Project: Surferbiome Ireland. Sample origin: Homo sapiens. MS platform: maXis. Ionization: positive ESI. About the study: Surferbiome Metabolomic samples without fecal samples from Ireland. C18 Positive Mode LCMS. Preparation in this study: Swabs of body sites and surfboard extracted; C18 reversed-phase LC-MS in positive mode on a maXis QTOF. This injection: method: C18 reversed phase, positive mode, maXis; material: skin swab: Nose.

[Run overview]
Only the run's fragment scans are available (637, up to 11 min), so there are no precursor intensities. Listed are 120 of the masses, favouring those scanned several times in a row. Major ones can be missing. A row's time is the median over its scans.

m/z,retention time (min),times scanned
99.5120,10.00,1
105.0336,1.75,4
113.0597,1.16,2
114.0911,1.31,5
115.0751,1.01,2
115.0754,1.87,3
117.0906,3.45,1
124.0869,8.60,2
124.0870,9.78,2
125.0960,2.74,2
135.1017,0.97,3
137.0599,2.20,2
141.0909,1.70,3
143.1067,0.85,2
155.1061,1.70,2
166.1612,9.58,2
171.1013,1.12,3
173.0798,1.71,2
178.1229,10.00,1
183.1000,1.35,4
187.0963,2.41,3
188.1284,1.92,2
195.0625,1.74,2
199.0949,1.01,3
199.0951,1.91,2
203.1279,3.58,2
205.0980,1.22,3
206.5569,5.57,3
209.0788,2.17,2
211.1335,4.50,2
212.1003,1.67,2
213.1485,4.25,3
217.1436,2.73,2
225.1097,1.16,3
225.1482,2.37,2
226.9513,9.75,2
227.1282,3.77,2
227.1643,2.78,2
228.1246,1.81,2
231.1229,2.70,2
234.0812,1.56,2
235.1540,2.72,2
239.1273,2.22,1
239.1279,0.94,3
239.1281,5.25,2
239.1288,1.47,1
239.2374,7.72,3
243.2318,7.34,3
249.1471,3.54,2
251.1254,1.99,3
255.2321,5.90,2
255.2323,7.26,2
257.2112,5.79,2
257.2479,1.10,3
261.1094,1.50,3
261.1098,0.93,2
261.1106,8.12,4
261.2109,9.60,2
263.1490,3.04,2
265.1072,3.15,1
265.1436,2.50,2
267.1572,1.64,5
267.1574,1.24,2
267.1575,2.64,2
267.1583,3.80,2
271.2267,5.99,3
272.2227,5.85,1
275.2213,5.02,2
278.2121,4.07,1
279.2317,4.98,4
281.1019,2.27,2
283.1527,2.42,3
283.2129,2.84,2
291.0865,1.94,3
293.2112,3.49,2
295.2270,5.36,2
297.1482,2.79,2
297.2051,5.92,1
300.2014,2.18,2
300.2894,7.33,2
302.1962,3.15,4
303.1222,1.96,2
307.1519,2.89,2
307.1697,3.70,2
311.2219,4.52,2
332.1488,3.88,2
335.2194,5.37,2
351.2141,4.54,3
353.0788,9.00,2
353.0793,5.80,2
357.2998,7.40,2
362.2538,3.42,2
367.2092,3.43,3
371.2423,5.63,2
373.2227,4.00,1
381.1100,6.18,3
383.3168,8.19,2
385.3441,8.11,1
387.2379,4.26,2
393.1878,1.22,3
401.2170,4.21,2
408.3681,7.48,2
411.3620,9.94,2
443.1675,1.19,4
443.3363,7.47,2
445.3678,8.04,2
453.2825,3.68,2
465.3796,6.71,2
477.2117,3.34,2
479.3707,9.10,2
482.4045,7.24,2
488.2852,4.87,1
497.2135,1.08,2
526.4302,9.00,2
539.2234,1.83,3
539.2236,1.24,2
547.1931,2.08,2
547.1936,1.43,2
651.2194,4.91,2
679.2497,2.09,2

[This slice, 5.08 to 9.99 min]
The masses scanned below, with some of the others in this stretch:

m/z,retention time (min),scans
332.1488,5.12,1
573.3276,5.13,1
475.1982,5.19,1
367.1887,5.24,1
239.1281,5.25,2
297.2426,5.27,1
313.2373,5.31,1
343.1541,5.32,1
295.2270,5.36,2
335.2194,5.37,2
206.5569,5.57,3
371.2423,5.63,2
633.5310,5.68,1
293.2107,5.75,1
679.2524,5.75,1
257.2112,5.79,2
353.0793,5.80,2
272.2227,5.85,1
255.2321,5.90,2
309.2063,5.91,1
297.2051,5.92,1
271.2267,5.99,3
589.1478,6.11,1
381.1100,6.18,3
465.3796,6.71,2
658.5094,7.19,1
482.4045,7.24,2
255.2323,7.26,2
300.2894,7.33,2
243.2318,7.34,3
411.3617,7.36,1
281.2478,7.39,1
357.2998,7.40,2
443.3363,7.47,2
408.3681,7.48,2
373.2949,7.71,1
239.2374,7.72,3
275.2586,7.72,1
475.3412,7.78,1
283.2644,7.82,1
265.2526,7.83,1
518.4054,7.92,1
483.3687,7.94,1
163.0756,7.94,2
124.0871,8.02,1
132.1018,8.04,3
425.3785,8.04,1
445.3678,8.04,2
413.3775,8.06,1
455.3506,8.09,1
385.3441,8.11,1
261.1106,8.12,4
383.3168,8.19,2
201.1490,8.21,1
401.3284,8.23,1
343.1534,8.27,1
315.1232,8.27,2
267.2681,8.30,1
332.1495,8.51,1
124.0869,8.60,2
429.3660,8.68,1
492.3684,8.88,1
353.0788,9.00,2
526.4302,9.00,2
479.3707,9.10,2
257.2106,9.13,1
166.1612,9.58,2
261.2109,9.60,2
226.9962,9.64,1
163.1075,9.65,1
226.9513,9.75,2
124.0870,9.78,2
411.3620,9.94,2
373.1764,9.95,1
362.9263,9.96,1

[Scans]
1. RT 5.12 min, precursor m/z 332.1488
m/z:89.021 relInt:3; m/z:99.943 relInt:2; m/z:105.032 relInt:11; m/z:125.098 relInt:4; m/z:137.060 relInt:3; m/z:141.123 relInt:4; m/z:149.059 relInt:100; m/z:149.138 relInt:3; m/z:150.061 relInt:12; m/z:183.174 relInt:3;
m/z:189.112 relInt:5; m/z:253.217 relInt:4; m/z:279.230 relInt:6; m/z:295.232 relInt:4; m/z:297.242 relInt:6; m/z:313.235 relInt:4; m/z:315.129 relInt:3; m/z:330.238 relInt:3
Ion formula probably C18H22NO5+.
Fragment ions:
149.059: C9H9O2+
189.112: C9H17O4+

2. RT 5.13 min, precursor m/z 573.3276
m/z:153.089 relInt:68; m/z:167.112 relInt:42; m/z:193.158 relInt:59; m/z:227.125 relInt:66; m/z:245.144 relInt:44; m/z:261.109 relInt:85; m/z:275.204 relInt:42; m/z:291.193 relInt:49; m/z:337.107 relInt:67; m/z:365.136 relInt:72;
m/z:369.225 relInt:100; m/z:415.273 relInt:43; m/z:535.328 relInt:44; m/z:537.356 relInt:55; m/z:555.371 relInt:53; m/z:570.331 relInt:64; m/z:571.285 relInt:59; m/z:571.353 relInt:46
Ion formula probably C29H49O11+. Another ion of the same compound would help confirm this. Much of the strong signal is not assigned to this ion.

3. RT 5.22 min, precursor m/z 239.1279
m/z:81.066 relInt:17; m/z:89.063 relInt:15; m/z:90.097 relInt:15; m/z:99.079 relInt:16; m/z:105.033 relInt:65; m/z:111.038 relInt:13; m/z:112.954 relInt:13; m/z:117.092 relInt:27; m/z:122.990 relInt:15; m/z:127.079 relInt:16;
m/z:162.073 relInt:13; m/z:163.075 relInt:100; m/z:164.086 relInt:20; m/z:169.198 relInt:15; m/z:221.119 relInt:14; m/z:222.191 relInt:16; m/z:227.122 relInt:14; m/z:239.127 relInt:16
C13H19O4+; most likely C13H18O4 as [M+H]+. No structure assigned.

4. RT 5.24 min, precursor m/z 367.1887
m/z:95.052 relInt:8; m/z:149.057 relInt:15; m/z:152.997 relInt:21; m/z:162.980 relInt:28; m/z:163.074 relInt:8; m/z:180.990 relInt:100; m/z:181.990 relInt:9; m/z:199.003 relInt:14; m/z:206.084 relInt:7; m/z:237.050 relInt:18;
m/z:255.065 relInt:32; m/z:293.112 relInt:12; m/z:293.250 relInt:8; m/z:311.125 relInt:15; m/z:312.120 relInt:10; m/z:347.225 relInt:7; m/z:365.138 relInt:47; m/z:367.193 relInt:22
Ion formula probably C16H32O7P+. This scan alone may not settle the call.

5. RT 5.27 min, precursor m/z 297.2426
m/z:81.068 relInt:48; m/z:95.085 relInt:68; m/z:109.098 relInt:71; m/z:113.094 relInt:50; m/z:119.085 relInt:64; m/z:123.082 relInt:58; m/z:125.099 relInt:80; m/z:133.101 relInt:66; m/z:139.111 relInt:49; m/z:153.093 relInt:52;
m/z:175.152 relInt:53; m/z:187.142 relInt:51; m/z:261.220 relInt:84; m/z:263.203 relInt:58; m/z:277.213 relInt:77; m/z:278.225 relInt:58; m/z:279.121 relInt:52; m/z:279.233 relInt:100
Composition C18H33O3+; not identified further. Much of the strong signal is not assigned to this ion.

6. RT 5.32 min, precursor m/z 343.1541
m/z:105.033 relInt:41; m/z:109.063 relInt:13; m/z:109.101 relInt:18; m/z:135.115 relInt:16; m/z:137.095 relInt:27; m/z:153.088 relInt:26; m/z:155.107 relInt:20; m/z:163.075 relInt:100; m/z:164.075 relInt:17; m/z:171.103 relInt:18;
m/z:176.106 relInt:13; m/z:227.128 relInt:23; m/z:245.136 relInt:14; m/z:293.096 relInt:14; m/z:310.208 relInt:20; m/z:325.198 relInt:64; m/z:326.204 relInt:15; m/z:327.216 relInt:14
[M+H]+ of C20H22O5; a weak lead is Di(propylene glycol) dibenzoate, CC(COCC(C)OC(=O)c1ccccc1)OC(=O)c1ccccc1 or something close to it. Much of the strong signal is not assigned to this ion.

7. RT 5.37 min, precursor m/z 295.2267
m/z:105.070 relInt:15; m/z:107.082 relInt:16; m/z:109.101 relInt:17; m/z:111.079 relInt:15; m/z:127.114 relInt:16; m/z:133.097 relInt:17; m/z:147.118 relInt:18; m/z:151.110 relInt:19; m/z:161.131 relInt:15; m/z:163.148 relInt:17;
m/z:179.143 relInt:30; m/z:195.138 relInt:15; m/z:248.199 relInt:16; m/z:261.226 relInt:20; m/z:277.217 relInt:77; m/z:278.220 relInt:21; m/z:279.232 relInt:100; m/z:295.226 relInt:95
Composition C18H31O3+; not identified further.

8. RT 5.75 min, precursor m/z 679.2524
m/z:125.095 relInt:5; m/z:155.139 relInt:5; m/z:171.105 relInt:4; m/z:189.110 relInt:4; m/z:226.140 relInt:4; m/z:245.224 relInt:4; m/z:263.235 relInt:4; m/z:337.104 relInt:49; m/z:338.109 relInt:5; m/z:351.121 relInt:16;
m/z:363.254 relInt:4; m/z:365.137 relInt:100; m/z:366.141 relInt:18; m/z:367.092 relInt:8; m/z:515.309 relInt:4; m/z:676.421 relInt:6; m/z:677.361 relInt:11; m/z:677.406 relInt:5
Ion formula probably C38H40NaO10+. Another ion of the same compound would help confirm this.
Fragment ions:
125.095: C8H13O+
337.104: C18H18NaO5+
367.092: C22H16NaO4+

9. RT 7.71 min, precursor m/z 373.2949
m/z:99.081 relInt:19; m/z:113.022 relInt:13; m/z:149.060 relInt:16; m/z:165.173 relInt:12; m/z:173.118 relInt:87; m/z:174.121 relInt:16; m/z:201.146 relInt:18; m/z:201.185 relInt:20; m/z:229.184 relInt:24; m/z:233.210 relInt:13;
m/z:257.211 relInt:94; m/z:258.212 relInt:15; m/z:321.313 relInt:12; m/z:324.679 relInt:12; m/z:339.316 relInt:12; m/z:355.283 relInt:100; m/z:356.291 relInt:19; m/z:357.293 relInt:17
Ion formula probably C21H41O5+.
Fragment ions:
99.081: C6H11O+
149.060: C9H9O2+
173.118: C9H17O3+
201.185: C12H25O2+
233.210: C13H29O3+
257.211: C15H29O3+
355.283: C21H39O4+ loss of H2O

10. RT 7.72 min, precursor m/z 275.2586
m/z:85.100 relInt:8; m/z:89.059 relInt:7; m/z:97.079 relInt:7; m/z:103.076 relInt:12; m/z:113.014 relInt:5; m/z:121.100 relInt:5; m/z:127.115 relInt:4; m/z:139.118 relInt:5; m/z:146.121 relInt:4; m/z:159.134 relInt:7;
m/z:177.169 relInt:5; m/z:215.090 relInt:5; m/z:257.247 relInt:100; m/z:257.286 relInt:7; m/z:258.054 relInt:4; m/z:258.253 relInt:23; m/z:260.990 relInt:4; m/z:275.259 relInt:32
C16H35O3+; most likely C16H34O3 as [M+H]+. No structure assigned.
Fragment ions:
85.100: C6H13+
103.076: C5H11O2+
257.247: C16H33O2+ loss of H2O
275.259: precursor

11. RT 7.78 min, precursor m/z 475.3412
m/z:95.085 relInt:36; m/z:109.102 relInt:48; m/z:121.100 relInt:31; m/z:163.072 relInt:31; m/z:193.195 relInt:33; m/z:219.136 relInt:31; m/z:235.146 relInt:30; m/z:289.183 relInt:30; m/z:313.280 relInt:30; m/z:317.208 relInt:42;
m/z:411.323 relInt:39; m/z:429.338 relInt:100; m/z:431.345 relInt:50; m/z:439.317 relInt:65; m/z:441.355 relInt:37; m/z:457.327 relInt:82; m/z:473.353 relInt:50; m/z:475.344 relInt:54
Composition C29H47O5+; not identified further. This scan alone may not settle the call.

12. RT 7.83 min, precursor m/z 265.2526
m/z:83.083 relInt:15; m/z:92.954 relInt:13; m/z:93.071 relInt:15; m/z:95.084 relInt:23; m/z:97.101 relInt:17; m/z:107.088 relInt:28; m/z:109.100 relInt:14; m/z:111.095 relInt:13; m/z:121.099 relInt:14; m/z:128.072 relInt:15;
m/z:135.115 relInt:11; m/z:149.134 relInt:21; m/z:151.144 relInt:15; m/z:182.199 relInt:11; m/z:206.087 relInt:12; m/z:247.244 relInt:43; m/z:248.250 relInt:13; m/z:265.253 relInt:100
Composition C18H33O+; not identified further.

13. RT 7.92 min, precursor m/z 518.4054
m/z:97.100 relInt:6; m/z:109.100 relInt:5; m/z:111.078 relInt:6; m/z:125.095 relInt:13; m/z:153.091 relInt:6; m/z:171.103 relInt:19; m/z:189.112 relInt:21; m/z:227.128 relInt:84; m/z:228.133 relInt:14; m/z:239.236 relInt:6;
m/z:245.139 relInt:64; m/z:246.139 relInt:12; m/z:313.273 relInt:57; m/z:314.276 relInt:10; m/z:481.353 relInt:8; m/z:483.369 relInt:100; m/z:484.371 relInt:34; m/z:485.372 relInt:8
Ion formula probably C28H56NO7+.
Fragment ions:
125.095: C8H13O+
153.091: C9H13O2+
171.103: C12H13N+•
189.112: C9H17O4+
227.128: C12H19O4+
239.236: C16H31O+
245.139: C12H21O5+
313.273: C19H37O3+
483.369: C28H51O6+ loss of H2O + NH3

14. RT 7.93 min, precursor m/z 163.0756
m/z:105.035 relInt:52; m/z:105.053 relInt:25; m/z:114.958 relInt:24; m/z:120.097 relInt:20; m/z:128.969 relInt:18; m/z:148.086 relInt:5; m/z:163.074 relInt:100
Composition C10H11O2+; not identified further. This scan alone may not settle the call.

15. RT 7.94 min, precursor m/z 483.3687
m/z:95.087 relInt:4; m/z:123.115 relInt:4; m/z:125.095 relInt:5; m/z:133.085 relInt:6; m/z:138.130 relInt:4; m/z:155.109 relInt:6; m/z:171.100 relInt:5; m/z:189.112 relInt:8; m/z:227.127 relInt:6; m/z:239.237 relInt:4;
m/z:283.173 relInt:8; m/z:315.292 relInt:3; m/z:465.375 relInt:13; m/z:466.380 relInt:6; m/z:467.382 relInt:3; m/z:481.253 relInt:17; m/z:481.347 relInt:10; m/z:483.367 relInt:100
Ion formula probably C28H51O6+. Possibly formed in the source.

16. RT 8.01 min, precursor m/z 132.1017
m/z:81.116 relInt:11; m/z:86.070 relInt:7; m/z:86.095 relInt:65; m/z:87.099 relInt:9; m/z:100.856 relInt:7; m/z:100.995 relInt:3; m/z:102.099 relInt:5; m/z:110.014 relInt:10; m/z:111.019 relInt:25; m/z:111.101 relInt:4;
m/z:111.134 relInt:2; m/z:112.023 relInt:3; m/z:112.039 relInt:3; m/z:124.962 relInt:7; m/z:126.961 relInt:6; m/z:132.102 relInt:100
Composition C6H14NO2+; not identified further.

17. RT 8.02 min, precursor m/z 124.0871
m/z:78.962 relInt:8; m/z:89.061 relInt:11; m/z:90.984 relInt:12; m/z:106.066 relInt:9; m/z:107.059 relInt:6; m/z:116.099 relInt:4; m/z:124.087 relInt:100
Composition C6H10N3+; not identified further. This scan alone may not settle the call.

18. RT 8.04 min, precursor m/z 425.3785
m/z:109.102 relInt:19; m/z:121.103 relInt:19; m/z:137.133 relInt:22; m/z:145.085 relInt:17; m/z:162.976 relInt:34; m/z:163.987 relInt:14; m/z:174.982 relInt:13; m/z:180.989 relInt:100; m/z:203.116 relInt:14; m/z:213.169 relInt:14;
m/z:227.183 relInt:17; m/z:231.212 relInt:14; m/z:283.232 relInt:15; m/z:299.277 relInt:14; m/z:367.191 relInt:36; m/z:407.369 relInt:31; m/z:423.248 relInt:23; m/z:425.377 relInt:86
Ion formula probably C30H49O+. Much of the strong signal is not assigned to this ion.

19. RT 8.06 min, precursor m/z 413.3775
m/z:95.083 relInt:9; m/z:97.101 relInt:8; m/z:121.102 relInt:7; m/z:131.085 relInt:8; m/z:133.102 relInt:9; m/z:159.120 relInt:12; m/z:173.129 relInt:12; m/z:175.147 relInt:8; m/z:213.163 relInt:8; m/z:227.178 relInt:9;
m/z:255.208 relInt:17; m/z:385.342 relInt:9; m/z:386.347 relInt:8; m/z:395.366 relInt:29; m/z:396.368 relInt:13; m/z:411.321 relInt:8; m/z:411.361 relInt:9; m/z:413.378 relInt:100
Composition C29H49O+; not identified further.

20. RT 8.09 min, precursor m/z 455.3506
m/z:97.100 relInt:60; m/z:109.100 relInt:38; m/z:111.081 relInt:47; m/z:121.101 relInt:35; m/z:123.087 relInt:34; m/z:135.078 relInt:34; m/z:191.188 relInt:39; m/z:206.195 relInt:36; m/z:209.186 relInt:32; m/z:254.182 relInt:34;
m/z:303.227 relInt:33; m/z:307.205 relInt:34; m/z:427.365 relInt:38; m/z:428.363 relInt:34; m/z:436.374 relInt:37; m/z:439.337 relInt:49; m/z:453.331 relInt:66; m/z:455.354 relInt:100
Ion formula probably C30H47O3+. This scan alone may not settle the call. Much of the strong signal is not assigned to this ion.

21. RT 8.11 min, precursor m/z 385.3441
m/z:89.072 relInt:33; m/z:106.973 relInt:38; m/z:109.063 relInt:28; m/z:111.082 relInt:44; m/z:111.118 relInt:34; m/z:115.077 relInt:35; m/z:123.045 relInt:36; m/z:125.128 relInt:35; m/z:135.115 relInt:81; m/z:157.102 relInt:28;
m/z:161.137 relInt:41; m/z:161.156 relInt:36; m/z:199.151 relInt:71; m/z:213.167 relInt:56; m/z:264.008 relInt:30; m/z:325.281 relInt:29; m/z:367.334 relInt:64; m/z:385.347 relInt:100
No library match. No formula scored well. Losses from the precursor: H2O to 367.334. Small ions: 157.102 C12H13+, 123.045 C7H7O2+, 111.118 C8H15+, 89.072 C3H9N2O+.

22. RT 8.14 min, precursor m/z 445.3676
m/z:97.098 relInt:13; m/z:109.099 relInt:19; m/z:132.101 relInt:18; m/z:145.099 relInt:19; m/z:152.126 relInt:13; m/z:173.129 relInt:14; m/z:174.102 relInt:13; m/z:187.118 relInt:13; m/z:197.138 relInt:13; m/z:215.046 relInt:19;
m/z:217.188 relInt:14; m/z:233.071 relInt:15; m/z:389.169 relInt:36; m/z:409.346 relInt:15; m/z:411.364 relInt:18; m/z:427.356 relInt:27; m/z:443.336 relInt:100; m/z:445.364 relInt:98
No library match. No formula scored well. Losses from the precursor: H2O to 427.356, 2 H2O to 409.346. Small ions: 174.102 C10H12N3+.

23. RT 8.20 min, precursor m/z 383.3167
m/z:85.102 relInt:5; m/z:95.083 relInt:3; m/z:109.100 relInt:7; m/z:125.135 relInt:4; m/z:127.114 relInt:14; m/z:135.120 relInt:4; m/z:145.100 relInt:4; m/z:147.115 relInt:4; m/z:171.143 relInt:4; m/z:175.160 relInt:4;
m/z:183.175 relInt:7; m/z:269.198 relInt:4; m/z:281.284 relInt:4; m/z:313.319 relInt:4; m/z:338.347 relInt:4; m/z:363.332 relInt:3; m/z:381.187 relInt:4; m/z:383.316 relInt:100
Ion formula probably C23H43O4+.

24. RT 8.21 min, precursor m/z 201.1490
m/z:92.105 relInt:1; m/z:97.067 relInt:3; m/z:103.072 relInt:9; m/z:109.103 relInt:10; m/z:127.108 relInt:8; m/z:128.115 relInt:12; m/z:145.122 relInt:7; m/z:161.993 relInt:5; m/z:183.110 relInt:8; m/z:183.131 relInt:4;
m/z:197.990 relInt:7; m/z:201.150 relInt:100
Ion formula probably C11H21O3+. This scan alone may not settle the call.

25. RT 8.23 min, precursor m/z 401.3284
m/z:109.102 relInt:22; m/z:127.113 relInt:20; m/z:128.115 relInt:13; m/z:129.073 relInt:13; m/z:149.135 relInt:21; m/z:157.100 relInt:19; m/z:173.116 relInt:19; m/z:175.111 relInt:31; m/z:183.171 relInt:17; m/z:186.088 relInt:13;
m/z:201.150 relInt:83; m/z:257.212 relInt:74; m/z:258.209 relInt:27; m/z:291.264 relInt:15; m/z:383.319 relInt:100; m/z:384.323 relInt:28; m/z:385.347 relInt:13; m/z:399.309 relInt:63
Ion formula probably C23H45O5+. This scan alone may not settle the call.

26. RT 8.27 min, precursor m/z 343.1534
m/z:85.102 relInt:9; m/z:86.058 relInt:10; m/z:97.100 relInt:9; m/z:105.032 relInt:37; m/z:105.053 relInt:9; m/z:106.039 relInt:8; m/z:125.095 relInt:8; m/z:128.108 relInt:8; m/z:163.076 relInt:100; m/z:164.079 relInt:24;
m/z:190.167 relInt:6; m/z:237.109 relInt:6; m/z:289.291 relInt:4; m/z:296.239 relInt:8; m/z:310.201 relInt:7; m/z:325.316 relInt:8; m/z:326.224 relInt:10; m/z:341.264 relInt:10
[M+H]+ of C20H22O5; a weak lead is Di(propylene glycol) dibenzoate, CC(COCC(C)OC(=O)c1ccccc1)OC(=O)c1ccccc1 or something close to it. This scan alone may not settle the call.
Possible structures for C20H22O5 [M+H]+ (probability):
Di(propylene glycol) dibenzoate, CC(COCC(C)OC(=O)c1ccccc1)OC(=O)c1ccccc1: 39%
2-(2-benzoyloxypropoxy)propyl benzoate, CC(COC(=O)c1ccccc1)OCC(C)OC(=O)c1ccccc1: 17%
3-(3-benzoyloxypropoxy)propyl benzoate, O=C(OCCCOCCCOC(=O)c1ccccc1)c1ccccc1: 7%
other: 37%
Fragment ions:
85.102: C6H13+
163.076: C10H11O2+

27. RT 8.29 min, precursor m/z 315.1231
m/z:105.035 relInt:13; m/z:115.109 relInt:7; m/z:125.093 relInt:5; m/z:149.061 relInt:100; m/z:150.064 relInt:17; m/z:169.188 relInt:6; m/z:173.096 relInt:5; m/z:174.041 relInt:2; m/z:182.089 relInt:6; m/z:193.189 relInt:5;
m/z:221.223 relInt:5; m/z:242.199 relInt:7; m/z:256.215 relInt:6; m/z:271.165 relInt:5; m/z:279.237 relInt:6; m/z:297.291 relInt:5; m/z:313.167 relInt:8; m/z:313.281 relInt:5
Likely Diethylene glycol dibenzoate, O=C(OCCOCCOC(=O)c1ccccc1)c1ccccc1 (C18H18O5, [M+H]+). This scan alone may not settle the call.
Possible structures for C18H18O5 [M+H]+ (probability):
Diethylene glycol dibenzoate, O=C(OCCOCCOC(=O)c1ccccc1)c1ccccc1: 87%
other: 13%
Fragment ions:
149.061: C9H9O2+ (*CCOC(=O)c1ccccc1)
173.096: C12H13O+

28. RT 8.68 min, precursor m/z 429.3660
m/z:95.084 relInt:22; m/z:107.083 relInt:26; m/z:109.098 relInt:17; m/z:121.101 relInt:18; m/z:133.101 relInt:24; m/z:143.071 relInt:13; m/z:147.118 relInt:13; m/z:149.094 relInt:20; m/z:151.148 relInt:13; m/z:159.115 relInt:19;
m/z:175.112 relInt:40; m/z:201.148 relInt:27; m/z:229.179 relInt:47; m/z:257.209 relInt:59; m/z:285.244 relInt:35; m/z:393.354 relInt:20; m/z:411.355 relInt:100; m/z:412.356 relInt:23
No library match. No formula scored well. Losses from the precursor: H2O to 411.355. Small ions: 151.148 C11H19+, 143.071 C7H11O3+, 133.101 C10H13+, 121.101 C9H13+.

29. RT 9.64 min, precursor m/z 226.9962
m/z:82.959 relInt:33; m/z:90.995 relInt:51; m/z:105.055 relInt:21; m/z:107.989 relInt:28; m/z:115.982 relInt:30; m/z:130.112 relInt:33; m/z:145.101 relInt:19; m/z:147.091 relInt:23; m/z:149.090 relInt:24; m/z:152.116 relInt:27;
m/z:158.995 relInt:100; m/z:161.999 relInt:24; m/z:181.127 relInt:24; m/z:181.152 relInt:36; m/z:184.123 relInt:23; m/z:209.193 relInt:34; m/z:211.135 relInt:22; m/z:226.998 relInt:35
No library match. No formula scored well.

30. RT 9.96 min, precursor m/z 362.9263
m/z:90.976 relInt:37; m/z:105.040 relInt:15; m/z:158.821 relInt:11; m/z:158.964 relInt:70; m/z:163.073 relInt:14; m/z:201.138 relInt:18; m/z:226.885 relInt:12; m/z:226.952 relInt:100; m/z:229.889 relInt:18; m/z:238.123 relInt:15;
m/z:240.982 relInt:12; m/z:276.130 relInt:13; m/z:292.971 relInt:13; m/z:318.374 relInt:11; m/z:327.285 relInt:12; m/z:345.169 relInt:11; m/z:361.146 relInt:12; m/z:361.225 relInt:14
Ion formula probably C13H7Cl4N2O2+. Much of the strong signal is not assigned to this ion.

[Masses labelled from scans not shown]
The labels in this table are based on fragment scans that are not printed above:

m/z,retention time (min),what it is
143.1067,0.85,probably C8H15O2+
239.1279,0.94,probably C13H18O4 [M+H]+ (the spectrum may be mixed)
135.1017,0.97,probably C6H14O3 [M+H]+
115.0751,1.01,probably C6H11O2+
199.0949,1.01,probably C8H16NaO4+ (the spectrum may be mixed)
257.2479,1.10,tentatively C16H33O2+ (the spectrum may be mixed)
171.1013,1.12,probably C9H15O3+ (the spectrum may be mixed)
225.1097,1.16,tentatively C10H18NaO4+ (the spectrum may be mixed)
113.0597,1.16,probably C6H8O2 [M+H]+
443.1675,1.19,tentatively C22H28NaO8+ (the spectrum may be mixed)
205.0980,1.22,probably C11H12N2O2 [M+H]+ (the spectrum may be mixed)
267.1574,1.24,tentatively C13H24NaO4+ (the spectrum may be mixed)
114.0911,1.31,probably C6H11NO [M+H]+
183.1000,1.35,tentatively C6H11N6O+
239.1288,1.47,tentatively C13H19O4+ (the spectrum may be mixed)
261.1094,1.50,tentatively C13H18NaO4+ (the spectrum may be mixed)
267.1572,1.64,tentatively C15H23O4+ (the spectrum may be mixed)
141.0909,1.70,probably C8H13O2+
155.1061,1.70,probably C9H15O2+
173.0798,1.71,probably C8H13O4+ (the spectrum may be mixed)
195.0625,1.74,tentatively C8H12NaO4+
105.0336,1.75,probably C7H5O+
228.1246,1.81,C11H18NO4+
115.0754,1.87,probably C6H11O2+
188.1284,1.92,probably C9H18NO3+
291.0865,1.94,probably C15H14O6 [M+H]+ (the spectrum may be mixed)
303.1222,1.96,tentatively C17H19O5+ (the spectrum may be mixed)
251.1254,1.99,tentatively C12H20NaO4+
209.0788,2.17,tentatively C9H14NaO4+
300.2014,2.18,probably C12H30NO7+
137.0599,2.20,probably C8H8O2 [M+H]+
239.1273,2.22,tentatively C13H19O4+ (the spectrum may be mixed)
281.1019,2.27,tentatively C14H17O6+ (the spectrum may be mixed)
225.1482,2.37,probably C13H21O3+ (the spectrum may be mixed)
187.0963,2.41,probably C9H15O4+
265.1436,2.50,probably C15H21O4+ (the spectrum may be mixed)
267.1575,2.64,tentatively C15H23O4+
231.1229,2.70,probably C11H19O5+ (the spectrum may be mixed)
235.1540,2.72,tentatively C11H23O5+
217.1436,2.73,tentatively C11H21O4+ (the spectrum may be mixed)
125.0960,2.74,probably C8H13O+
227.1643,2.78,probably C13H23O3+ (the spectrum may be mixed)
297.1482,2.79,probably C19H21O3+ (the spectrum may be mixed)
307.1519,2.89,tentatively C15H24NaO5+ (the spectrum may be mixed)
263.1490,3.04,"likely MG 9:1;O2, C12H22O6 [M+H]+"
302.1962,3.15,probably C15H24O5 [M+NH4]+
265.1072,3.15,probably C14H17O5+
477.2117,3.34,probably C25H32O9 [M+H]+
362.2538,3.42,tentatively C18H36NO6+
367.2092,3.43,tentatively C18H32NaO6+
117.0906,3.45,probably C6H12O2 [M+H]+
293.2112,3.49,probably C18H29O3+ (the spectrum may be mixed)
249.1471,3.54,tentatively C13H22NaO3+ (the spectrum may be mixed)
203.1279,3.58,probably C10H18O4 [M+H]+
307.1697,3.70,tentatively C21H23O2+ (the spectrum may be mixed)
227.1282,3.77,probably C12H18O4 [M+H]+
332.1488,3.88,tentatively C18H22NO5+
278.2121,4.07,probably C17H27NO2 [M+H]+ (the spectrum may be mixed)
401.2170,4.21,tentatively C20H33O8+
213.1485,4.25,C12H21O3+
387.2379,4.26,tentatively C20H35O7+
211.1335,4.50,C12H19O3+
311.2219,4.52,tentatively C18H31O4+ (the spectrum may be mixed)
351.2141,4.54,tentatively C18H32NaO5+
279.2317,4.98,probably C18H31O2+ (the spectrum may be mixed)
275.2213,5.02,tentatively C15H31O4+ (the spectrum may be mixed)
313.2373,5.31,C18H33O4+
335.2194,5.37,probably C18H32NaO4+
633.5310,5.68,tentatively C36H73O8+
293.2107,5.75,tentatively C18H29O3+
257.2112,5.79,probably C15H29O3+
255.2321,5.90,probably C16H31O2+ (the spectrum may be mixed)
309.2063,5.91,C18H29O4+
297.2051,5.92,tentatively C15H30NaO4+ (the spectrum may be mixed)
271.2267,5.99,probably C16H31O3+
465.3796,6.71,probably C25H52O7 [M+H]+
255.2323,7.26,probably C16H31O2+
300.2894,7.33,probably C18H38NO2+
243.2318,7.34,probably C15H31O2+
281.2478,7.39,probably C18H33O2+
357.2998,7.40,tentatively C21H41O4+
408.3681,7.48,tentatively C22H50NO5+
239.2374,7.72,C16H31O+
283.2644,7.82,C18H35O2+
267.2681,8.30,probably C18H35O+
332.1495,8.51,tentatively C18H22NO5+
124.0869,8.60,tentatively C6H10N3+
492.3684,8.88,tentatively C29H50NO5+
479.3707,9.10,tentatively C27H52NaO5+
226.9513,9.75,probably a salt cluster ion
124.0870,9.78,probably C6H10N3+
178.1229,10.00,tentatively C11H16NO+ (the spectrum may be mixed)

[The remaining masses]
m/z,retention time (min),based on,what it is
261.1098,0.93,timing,probably [M+Na]+ of the molecule that gives 239.1279 (C13H18O4)
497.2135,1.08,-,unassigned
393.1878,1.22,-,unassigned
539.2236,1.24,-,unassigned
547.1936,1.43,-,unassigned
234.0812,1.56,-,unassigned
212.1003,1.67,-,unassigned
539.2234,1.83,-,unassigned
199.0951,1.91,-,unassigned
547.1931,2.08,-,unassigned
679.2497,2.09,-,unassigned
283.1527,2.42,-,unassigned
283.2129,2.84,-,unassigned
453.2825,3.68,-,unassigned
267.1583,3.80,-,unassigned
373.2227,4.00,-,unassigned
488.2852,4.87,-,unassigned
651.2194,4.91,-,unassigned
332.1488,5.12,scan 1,tentatively C18H22NO5+
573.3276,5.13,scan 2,tentatively C29H49O11+ (the spectrum may be mixed)
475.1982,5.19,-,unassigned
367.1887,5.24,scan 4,tentatively C16H32O7P+
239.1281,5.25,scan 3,probably C13H18O4 [M+H]+
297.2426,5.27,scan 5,probably C18H33O3+ (the spectrum may be mixed)
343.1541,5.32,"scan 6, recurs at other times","tentatively Di(propylene glycol) dibenzoate or an isomer, C20H22O5 [M+H]+ (the spectrum may be mixed), usually a lab contaminant (perhaps background, or a peak's tail)"
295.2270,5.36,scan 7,probably C18H31O3+
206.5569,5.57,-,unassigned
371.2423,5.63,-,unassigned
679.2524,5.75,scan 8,tentatively C38H40NaO10+
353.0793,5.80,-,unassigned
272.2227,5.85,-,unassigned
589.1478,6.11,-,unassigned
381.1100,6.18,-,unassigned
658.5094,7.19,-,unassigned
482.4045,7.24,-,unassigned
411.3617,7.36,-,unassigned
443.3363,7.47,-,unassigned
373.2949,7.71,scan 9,tentatively C21H41O5+
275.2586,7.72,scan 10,probably C16H34O3 [M+H]+
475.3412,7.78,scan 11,probably C29H47O5+
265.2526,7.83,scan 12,probably C18H33O+
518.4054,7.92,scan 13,tentatively C28H56NO7+
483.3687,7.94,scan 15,tentatively C28H51O6+
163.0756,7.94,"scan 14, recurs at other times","probably C10H11O2+ (perhaps background, or a peak's tail)"
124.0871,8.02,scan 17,probably C6H10N3+
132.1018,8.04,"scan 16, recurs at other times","probably C6H14NO2+ (perhaps background, or a peak's tail)"
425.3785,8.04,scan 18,tentatively C30H49O+ (the spectrum may be mixed)
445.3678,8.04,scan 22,unassigned
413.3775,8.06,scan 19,probably C29H49O+
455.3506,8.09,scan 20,tentatively C30H47O3+ (the spectrum may be mixed)
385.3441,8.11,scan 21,unassigned
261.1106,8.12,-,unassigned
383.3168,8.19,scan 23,tentatively C23H43O4+
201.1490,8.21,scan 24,tentatively C11H21O3+
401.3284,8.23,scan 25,tentatively C23H45O5+
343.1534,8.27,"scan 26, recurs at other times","tentatively Di(propylene glycol) dibenzoate or an isomer, C20H22O5 [M+H]+, usually a lab contaminant (perhaps background, or a peak's tail)"
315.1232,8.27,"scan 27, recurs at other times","likely Diethylene glycol dibenzoate, C18H18O5 [M+H]+, usually a lab contaminant (perhaps background, or a peak's tail)"
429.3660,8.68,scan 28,unassigned
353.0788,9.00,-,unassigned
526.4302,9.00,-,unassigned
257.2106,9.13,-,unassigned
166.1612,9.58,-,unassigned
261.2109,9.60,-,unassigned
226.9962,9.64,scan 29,unassigned
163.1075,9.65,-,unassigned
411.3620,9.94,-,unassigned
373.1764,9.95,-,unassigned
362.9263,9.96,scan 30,tentatively C13H7Cl4N2O2+ (the spectrum may be mixed)
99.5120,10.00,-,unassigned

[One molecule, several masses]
- At 0.94 min, 2 masses probably come from one molecule, C13H18O4: 239.1279 [M+H]+ and 261.1098 [M+Na]+.